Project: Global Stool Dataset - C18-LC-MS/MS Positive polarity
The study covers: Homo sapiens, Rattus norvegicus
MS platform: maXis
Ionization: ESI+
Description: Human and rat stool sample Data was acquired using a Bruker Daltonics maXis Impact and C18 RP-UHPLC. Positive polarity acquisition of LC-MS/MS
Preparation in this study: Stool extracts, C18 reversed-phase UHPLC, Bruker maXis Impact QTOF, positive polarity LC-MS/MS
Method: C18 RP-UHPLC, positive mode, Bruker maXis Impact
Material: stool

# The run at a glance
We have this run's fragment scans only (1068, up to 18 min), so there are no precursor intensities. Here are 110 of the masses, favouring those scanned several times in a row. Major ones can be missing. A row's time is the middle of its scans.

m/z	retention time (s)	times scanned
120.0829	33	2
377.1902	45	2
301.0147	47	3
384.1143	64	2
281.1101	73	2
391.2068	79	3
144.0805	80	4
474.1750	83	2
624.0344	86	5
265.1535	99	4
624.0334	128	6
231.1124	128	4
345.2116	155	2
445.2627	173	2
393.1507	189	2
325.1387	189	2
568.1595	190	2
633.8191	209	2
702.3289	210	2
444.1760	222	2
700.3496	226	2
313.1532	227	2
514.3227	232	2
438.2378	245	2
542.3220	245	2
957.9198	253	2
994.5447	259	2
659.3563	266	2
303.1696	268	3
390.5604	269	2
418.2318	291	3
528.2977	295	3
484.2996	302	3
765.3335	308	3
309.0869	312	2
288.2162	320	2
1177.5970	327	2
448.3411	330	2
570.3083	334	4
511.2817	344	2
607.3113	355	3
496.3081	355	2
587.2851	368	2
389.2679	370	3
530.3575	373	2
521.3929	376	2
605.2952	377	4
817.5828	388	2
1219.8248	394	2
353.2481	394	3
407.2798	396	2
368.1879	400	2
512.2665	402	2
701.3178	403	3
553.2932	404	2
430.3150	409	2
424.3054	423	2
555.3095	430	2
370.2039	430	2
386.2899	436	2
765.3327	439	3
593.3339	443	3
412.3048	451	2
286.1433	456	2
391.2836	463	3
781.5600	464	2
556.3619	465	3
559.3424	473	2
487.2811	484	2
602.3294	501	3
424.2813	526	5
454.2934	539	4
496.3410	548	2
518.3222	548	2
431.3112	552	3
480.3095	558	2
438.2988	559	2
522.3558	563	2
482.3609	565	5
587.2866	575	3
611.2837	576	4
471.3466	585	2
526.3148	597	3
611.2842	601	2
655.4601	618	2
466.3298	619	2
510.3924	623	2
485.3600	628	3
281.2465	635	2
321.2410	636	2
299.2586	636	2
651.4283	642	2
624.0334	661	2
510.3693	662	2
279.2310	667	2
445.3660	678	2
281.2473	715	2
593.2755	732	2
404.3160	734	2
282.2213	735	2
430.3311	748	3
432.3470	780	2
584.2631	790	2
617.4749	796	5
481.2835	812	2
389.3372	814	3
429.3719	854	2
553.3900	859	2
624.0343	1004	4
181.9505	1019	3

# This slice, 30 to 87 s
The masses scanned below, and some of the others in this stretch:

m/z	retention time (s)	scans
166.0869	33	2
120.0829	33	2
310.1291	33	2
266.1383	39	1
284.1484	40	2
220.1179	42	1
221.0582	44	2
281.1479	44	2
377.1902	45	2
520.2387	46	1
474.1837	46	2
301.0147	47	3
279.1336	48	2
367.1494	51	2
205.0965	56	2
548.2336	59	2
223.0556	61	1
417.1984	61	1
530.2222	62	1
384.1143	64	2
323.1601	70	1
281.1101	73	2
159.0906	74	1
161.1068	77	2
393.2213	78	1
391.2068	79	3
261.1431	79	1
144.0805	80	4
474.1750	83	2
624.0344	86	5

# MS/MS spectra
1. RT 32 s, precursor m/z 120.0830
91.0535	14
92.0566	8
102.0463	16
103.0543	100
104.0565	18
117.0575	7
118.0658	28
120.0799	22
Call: The ion is C8H10N+. Confidence 0.92.
Fragment ions: 91.0535 C7H7+ | 102.0463 C8H6+• | 103.0543 C8H7+ | 120.0799 C8H10N+ (precursor)

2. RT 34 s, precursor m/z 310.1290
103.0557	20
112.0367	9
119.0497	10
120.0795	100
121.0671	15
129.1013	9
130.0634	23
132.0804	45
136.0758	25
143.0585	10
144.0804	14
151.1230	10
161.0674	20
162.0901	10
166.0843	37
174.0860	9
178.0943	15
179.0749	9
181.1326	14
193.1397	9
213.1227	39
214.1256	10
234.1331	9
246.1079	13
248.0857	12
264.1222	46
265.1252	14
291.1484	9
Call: Ion formula probably C15H20NO6+. Confidence 0.87.
Chance of each structure for C15H19NO6 [M+H]+: CC(O)C(=O)NC(Cc1ccccc1)C(=O)OC(C)C(=O)O, p=10% | other, p=90%
Fragment ions: 119.0497 C8H7O+ | 120.0795 C8H10N+ | 132.0804 C9H10N+ | 136.0758 C8H10NO+ | 144.0804 C10H10N+ | 162.0901 C10H12NO+ | 264.1222 C14H18NO4+

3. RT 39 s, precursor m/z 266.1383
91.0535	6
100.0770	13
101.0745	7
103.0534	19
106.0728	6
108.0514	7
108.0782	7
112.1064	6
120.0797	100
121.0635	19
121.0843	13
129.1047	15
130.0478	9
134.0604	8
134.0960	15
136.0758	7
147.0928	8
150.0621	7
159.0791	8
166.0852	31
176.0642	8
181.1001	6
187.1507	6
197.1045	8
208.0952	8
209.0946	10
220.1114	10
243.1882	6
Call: The ion is C14H20NO4+. Confidence 0.98.
Fragment ions: 91.0535 C7H7+ | 103.0534 C8H7+ | 120.0797 C8H10N+ | 121.0635 C8H9O+ | 134.0604 C8H8NO+ | 134.0960 C9H12N+ | 136.0758 C8H10NO+ | 159.0791 C11H11O+ | 166.0852 C9H12NO2+ | 208.0952 C11H14NO3+

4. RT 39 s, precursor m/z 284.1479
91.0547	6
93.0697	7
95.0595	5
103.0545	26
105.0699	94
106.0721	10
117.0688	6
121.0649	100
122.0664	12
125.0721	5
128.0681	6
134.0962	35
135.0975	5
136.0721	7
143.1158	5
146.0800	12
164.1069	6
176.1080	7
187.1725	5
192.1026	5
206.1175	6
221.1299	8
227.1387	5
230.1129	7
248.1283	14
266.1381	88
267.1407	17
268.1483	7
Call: Likely formula C14H21NO5 ([M+H]+, ion C14H22NO5+). Confidence 0.90.
Chance of each structure for C14H21NO5 [M+H]+: OCC1C(O)C(O)C(O)CN1CC(O)c1ccccc1, p=13% | 3,4,5,6-tetrahydroxy-2-(2-phenylethylamino)hexanal, O=CC(NCCc1ccccc1)C(O)C(O)C(O)CO, p=10% | other, p=77%
Fragment ions: 91.0547 C7H7+ | 93.0697 C7H9+ | 103.0545 C8H7+ | 105.0699 C8H9+ | 117.0688 C9H9+ | 121.0649 C8H9O+ | 134.0962 C9H12N+ | 146.0800 C6H12NO3+ | 164.1069 C10H14NO+ | 192.1026 C11H14NO2+ | 206.1175 C12H16NO2+ | 248.1283 C14H18NO3+ | 266.1381 C14H20NO4+

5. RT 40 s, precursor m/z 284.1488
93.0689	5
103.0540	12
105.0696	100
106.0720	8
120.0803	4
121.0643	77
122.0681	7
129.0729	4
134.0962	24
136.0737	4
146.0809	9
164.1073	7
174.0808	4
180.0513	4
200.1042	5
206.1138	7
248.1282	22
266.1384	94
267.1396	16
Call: Likely formula C14H21NO5 ([M+H]+, ion C14H22NO5+). Confidence 0.91.
Chance of each structure for C14H21NO5 [M+H]+: OCC1C(O)C(O)C(O)CN1CC(O)c1ccccc1, p=13% | 3,4,5,6-tetrahydroxy-2-(2-phenylethylamino)hexanal, O=CC(NCCc1ccccc1)C(O)C(O)C(O)CO, p=10% | other, p=77%
Fragment ions: 93.0689 C7H9+ | 103.0540 C8H7+ | 105.0696 C8H9+ | 120.0803 C8H10N+ | 121.0643 C8H9O+ | 134.0962 C9H12N+ | 146.0809 C6H12NO3+ | 164.1073 C10H14NO+ | 248.1282 C14H18NO3+ | 266.1384 C14H20NO4+

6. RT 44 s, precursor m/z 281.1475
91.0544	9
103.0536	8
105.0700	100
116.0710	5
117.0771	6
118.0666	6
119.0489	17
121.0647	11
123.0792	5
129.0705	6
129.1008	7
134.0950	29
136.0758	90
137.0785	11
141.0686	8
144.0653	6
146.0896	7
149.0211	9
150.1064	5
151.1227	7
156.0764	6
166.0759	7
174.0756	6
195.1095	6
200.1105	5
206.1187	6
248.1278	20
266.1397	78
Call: Likely formula C14H20N2O4 ([M+H]+, ion C14H21N2O4+). Confidence 0.94. Class: Carboxylic acids and derivatives.
Fragment ions: 91.0544 C7H7+ | 103.0536 C8H7+ | 105.0700 C8H9+ | 116.0710 C5H10NO2+ | 119.0489 C8H7O+ | 121.0647 C8H9O+ | 123.0792 C8H11O+ | 129.0705 C10H9+ | 129.1008 C6H13N2O+ | 134.0950 C9H12N+ | 136.0758 C8H10NO+ | 141.0686 C11H9+ | 144.0653 C6H10NO3+ | 151.1227 C9H15N2+ | 174.0756 C7H12NO4+

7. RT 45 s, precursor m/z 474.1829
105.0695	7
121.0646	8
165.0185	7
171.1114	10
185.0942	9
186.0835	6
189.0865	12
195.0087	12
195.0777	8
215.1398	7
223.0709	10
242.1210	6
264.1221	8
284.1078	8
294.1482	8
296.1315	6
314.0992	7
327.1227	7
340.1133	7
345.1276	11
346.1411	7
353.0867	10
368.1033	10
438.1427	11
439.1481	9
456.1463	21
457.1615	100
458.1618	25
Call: Low-mass fragments fit 105.0695 C8H9+.

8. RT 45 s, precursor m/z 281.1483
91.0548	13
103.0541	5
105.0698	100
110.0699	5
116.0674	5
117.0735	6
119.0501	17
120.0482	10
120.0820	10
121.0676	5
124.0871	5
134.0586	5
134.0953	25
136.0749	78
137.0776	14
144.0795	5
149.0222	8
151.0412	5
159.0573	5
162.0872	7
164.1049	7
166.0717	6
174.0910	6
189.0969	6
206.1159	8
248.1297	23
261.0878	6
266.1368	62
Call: Likely formula C14H20N2O4 ([M+H]+, ion C14H21N2O4+). Confidence 0.94. Class: Carboxylic acids and derivatives.
Fragment ions: 91.0548 C7H7+ | 103.0541 C8H7+ | 105.0698 C8H9+ | 134.0586 C8H8NO+ | 134.0953 C9H12N+ | 136.0749 C8H10NO+ | 144.0795 C10H10N+ | 149.0222 C8H5O3+ | 174.0910 C11H12NO+ | 206.1159 C12H16NO2+

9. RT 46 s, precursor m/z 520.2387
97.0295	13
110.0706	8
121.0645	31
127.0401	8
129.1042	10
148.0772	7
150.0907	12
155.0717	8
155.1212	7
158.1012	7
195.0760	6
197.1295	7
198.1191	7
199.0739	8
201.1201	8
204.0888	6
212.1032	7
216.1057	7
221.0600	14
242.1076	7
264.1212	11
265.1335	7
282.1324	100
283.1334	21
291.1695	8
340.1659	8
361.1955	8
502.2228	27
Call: Low-mass fragments fit 110.0706 C5H8N3+.

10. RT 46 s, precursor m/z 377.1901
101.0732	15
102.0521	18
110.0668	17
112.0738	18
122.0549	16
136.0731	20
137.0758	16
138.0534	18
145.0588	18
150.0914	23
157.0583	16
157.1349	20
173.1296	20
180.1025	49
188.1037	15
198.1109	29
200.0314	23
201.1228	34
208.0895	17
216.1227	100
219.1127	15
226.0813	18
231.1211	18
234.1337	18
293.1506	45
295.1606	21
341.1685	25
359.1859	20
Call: Likely formula C16H28N2O8 ([M+H]+, ion C16H29N2O8+). Confidence 0.88. Class: Carboxylic acids and derivatives. This scan alone may not settle the call.
Chance of each structure for C16H28N2O8 [M+H]+: CC(C)C(NCC(=O)C(O)C(O)C(O)CO)C(=O)N1CCCC1C(=O)O (in silico), p=12% | other, p=88%
Fragment ions: 150.0914 C9H12NO+ | 180.1025 C10H14NO2+ | 198.1109 C10H16NO3+ | 200.0314 C8H8O6+• | 201.1228 C9H17N2O3+ | 216.1227 C10H18NO4+ | 231.1211 C11H19O5+ | 234.1337 C10H20NO5+ | 293.1506 C15H21N2O4+ | 341.1685 C16H25N2O6+

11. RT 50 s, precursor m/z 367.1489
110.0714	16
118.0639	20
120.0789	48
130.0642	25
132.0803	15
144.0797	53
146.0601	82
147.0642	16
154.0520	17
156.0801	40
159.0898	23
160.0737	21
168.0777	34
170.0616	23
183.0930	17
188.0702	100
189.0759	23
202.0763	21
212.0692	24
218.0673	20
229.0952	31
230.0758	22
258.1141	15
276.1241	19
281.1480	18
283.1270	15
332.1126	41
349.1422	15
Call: Formula C17H22N2O7, ion [M+H]+. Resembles 1-beta-D-Glucopyranosyl-L-tryptophan (NC(Cc1cn(C2OC(CO)C(O)C(O)C2O)c2ccccc12)C(=O)O) but not peak for peak; possibly an isomer. Compound class: Nucleoside and nucleotide analogues.
Fragment ions: 118.0639 C8H8N+ | 130.0642 C9H8N+ | 132.0803 C9H10N+ | 144.0797 C10H10N+ | 146.0601 C9H8NO+ | 154.0520 C10H6N2+• | 156.0801 C11H10N+ | 168.0777 C9H12O3+• | 188.0702 C11H10NO2+ | 202.0763 C16H10+• | 218.0673 C11H10N2O3+• | 229.0952 C13H13N2O2+ | 276.1241 C15H18NO4+ | 332.1126 C17H18NO6+

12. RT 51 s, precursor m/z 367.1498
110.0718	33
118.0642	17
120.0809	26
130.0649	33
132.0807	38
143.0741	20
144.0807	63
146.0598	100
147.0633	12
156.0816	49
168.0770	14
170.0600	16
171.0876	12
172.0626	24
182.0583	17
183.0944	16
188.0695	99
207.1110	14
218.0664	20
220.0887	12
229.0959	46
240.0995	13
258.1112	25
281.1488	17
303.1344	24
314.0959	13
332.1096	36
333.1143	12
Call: Tentative: 1-beta-D-Glucopyranosyl-L-tryptophan (C17H22N2O7, [M+H]+), NC(Cc1cn(C2OC(CO)C(O)C(O)C2O)c2ccccc12)C(=O)O, or a close isomer.
Fragment ions: 118.0642 C8H8N+ | 130.0649 C9H8N+ | 132.0807 C9H10N+ | 144.0807 C10H10N+ | 146.0598 C9H8NO+ | 168.0770 C9H12O3+• | 170.0600 C11H8NO+ | 172.0626 C10H8N2O+• | 182.0583 C9H10O4+• | 188.0695 C11H10NO2+ | 218.0664 C8H12NO6+ | 229.0959 C13H13N2O2+ | 240.0995 C12H16O5+• | 258.1112 C15H16NO3+ | 303.1344 C16H19N2O4+

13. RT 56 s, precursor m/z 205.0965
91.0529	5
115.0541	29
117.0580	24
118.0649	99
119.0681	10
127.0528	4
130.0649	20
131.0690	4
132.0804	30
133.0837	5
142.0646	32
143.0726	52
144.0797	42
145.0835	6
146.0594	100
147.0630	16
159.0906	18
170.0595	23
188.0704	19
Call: [M+H]+ of Tryptophan (C11H12N2O2); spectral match. NC(Cc1c[nH]c2ccccc12)C(=O)O. Compound class: Indoles and derivatives.
Fragment ions: 91.0529 C7H7+ | 115.0541 C9H7+ | 117.0580 C8H7N+• | 118.0649 C8H8N+ (piece *c1c[nH]c2ccccc12) | 127.0528 C10H7+ | 130.0649 C9H8N+ indolylmethyl (quinolinium) | 132.0804 C9H10N+ (piece *Cc1c[nH]c2ccccc12) | 142.0646 C10H8N+ | 143.0726 C10H9N+• | 144.0797 C10H10N+ | 146.0594 C9H8NO+ | 159.0906 C10H11N2+ tryptophan immonium | 170.0595 C11H8NO+ | 188.0704 C11H10NO2+

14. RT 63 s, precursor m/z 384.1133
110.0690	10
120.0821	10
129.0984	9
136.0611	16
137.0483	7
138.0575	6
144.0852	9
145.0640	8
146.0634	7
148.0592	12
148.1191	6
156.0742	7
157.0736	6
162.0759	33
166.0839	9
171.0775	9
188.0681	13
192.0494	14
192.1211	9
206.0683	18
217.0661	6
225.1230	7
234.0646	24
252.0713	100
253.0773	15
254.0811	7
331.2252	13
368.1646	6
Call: [M+H]+ of C14H17N5O8, probably S-N6-succinyladenosine, O=C(O)CC(Nc1ncnc2c1ncn2C1OC(CO)C(O)C1O)C(=O)O. Confidence 0.79.
Chance of each structure for C14H17N5O8 [M+H]+: S-N6-succinyladenosine, O=C(O)CC(Nc1ncnc2c1ncn2C1OC(CO)C(O)C1O)C(=O)O, p=79% | other, p=21%
Fragment ions: 145.0640 C10H9O+ | 148.0592 C5H10NO4+ | 192.0494 C6H10NO6+ | 217.0661 C4H13N2O8+ | 225.1230 C11H17N2O3+ | 234.0646 C11H10N2O4+•

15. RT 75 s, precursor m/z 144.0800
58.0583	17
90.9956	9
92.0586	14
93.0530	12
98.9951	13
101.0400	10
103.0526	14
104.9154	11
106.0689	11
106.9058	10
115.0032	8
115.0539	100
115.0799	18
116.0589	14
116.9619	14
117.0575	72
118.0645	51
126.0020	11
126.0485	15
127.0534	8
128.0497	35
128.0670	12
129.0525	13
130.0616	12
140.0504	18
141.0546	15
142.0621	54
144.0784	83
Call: Low-mass fragments fit 128.0497 C9H6N+, 127.0534 C10H7+, 118.0645 C8H8N+, 115.0539 C9H7+.

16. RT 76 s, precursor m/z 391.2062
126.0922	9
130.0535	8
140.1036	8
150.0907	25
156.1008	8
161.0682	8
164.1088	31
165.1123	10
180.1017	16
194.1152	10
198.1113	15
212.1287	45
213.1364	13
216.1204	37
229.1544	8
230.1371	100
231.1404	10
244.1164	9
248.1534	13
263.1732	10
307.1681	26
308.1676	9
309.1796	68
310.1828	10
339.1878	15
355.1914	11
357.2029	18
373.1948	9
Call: Likely formula C17H30N2O8 ([M+H]+, ion C17H31N2O8+). Confidence 0.93. Class: Carboxylic acids and derivatives.
Chance of each structure for C17H30N2O8 [M+H]+: CC(C)CC(NCC(=O)C(O)C(O)C(O)CO)C(=O)N1CCCC1C(=O)O (in silico), p=12% | CCC(C)C(NCC(=O)C(O)C(O)C(O)CO)C(=O)N1CCCC1C(=O)O (in silico), p=4% | other, p=84%
Fragment ions: 126.0922 C7H12NO+ | 150.0907 C9H12NO+ | 156.1008 C8H14NO2+ | 180.1017 C10H14NO2+ | 198.1113 C10H16NO3+ | 212.1287 C11H18NO3+ | 229.1544 C11H21N2O3+ | 230.1371 C11H20NO4+ | 244.1164 C11H18NO5+ | 263.1732 C15H23N2O2+ | 308.1676 C13H26NO7+ | 309.1796 C16H25N2O4+ | 373.1948 C17H29N2O7+

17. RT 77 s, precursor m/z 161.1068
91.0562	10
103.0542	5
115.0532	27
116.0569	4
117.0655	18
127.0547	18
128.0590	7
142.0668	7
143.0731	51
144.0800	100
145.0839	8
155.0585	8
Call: [M+H]+ of C10H12N2, probably Tryptamine, NCCc1c[nH]c2ccccc12. Confidence 0.81. Class: Indoles and derivatives.
Chance of each structure for C10H12N2 [M+H]+: Tryptamine, NCCc1c[nH]c2ccccc12, p=81% | other, p=19%
Fragment ions: 103.0542 C8H7+ | 115.0532 C9H7+ | 143.0731 C10H9N+• | 144.0800 C10H10N+

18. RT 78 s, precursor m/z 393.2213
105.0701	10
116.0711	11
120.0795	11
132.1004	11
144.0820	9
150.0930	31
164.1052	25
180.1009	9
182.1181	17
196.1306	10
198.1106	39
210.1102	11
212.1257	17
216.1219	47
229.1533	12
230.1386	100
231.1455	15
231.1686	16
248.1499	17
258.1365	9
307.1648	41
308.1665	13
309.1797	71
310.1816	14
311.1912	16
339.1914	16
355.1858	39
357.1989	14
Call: Likely formula C17H32N2O8 ([M+H]+, ion C17H33N2O8+). Confidence 0.92. Class: Carboxylic acids and derivatives.
Fragment ions: 105.0701 C8H9+ | 116.0711 C5H10NO2+ | 120.0795 C8H10N+ | 180.1009 C10H14NO2+ | 182.1181 C10H16NO2+ | 198.1106 C10H16NO3+ | 216.1219 C10H18NO4+ | 229.1533 C11H21N2O3+ | 230.1386 C11H20NO4+ | 231.1686 C11H23N2O3+ | 248.1499 C11H22NO5+ | 307.1648 C16H23N2O4+ | 309.1797 C16H25N2O4+ | 339.1914 C17H27N2O5+ | 357.1989 C17H29N2O6+

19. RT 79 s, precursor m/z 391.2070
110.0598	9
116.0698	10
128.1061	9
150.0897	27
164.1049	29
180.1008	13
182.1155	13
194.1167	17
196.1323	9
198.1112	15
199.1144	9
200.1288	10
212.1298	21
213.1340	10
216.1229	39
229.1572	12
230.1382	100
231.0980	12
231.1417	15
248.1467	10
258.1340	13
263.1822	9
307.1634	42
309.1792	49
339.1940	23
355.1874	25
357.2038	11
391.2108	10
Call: Likely formula C17H30N2O8 ([M+H]+, ion C17H31N2O8+). This scan alone may not settle the call. Confidence 0.90.
Chance of each structure for C17H30N2O8 [M+H]+: CC(C)CC(NCC(=O)C(O)C(O)C(O)CO)C(=O)N1CCCC1C(=O)O (in silico), p=10% | CCC(C)C(NCC(=O)C(O)C(O)C(O)CO)C(=O)N1CCCC1C(=O)O (in silico), p=3% | other, p=87%
Fragment ions: 110.0598 C6H8NO+ | 116.0698 C5H10NO2+ | 128.1061 C7H14NO+ | 180.1008 C10H14NO2+ | 194.1167 C11H16NO2+ | 196.1323 C11H18NO2+ | 198.1112 C10H16NO3+ | 200.1288 C10H18NO3+ | 212.1298 C14H16N2+• | 216.1229 C10H18NO4+ | 229.1572 C16H21O+ | 230.1382 C11H20NO4+ | 231.0980 C9H15N2O5+ | 258.1340 C12H20NO5+ | 307.1634 C16H23N2O4+ | 309.1792 C16H25N2O4+ | 355.1874 C17H27N2O6+ | 391.2108 C17H31N2O8+ (precursor)

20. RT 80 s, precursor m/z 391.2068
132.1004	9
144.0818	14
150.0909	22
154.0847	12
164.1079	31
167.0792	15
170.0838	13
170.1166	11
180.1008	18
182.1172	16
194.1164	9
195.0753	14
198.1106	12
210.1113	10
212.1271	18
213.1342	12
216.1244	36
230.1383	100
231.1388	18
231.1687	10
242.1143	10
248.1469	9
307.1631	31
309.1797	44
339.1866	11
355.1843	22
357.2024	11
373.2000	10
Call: Likely formula C17H30N2O8 ([M+H]+, ion C17H31N2O8+). Confidence 0.92.
Chance of each structure for C17H30N2O8 [M+H]+: CC(C)CC(NCC(=O)C(O)C(O)C(O)CO)C(=O)N1CCCC1C(=O)O (in silico), p=12% | CCC(C)C(NCC(=O)C(O)C(O)C(O)CO)C(=O)N1CCCC1C(=O)O (in silico), p=4% | other, p=84%
Fragment ions: 150.0909 C9H12NO+ | 170.0838 C11H10N2+• | 170.1166 C9H16NO2+ | 180.1008 C10H14NO2+ | 182.1172 C10H16NO2+ | 194.1164 C11H16NO2+ | 195.0753 C9H11N2O3+ | 198.1106 C10H16NO3+ | 210.1113 C11H16NO3+ | 212.1271 C11H18NO3+ | 230.1383 C11H20NO4+ | 231.1687 C11H23N2O3+ | 248.1469 C11H22NO5+ | 307.1631 C16H23N2O4+ | 309.1797 C16H25N2O4+ | 355.1843 C17H27N2O6+

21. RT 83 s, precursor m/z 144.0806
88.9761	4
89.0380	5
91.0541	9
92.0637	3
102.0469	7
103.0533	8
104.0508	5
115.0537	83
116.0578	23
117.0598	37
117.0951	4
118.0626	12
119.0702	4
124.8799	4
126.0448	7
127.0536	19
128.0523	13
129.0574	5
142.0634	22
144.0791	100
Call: Elutes with scan 17, and the two masses fit one molecule, C10H12N2, as [M+H]+ there and [M+H-NH3]+ here. That would make the ion C10H10N+.
Fragment ions: 89.0380 C7H5+ | 91.0541 C7H7+ | 103.0533 C8H7+ | 115.0537 C9H7+ | 127.0536 C10H7+ | 144.0791 C10H10N+ (precursor)

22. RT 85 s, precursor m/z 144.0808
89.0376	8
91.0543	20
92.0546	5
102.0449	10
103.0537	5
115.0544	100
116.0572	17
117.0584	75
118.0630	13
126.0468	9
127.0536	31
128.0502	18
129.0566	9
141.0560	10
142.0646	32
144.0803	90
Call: Appears at about the same time as scan 17, and the two masses fit one molecule, C10H12N2, as [M+H]+ there and [M+H-NH3]+ here. So this ion is probably C10H10N+.
Fragment ions: 89.0376 C7H5+ | 91.0543 C7H7+ | 103.0537 C8H7+ | 115.0544 C9H7+ | 127.0536 C10H7+ | 128.0502 C9H6N+ | 144.0803 C10H10N+ (precursor)

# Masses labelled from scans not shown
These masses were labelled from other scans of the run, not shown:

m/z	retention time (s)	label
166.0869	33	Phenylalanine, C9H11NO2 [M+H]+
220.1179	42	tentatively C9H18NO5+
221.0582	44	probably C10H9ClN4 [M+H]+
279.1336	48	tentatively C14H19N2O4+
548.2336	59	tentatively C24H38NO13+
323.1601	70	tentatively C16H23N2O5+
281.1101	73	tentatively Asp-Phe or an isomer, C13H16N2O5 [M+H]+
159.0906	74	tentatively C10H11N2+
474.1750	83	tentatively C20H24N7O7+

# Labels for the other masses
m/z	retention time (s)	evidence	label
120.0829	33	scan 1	C8H10N+
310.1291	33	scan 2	tentatively C15H20NO6+
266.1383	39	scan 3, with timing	probably [M+H-H2O]+ of the molecule that gives 284.1484 (C14H21NO5)
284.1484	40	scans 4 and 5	probably C14H21NO5 [M+H]+
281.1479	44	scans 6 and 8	probably C14H20N2O4 [M+H]+
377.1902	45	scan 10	probably C16H28N2O8 [M+H]+
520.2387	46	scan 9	unassigned
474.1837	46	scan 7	unassigned
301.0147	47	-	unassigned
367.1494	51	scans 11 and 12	tentatively 1-beta-D-Glucopyranosyl-L-tryptophan or an isomer, C17H22N2O7 [M+H]+
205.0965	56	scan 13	putatively Tryptophan, C11H12N2O2 [M+H]+
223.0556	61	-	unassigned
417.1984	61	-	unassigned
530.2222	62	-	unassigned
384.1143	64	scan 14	likely S-N6-succinyladenosine, C14H17N5O8 [M+H]+
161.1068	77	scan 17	likely Tryptamine, C10H12N2 [M+H]+
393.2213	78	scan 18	probably C17H32N2O8 [M+H]+
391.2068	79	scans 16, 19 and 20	probably C17H30N2O8 [M+H]+
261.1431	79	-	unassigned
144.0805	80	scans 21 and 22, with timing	probably [M+H-NH3]+ of the molecule that gives 161.1068 (likely Tryptamine)
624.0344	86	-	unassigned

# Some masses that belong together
- At 40 s, 2 masses probably come from one molecule, C14H21NO5: 284.1484 [M+H]+ and 266.1383 [M+H-H2O]+.
- At 77 s, 2 masses probably come from one molecule, likely Tryptamine (C10H12N2): 161.1068 [M+H]+ and 144.0805 [M+H-NH3]+.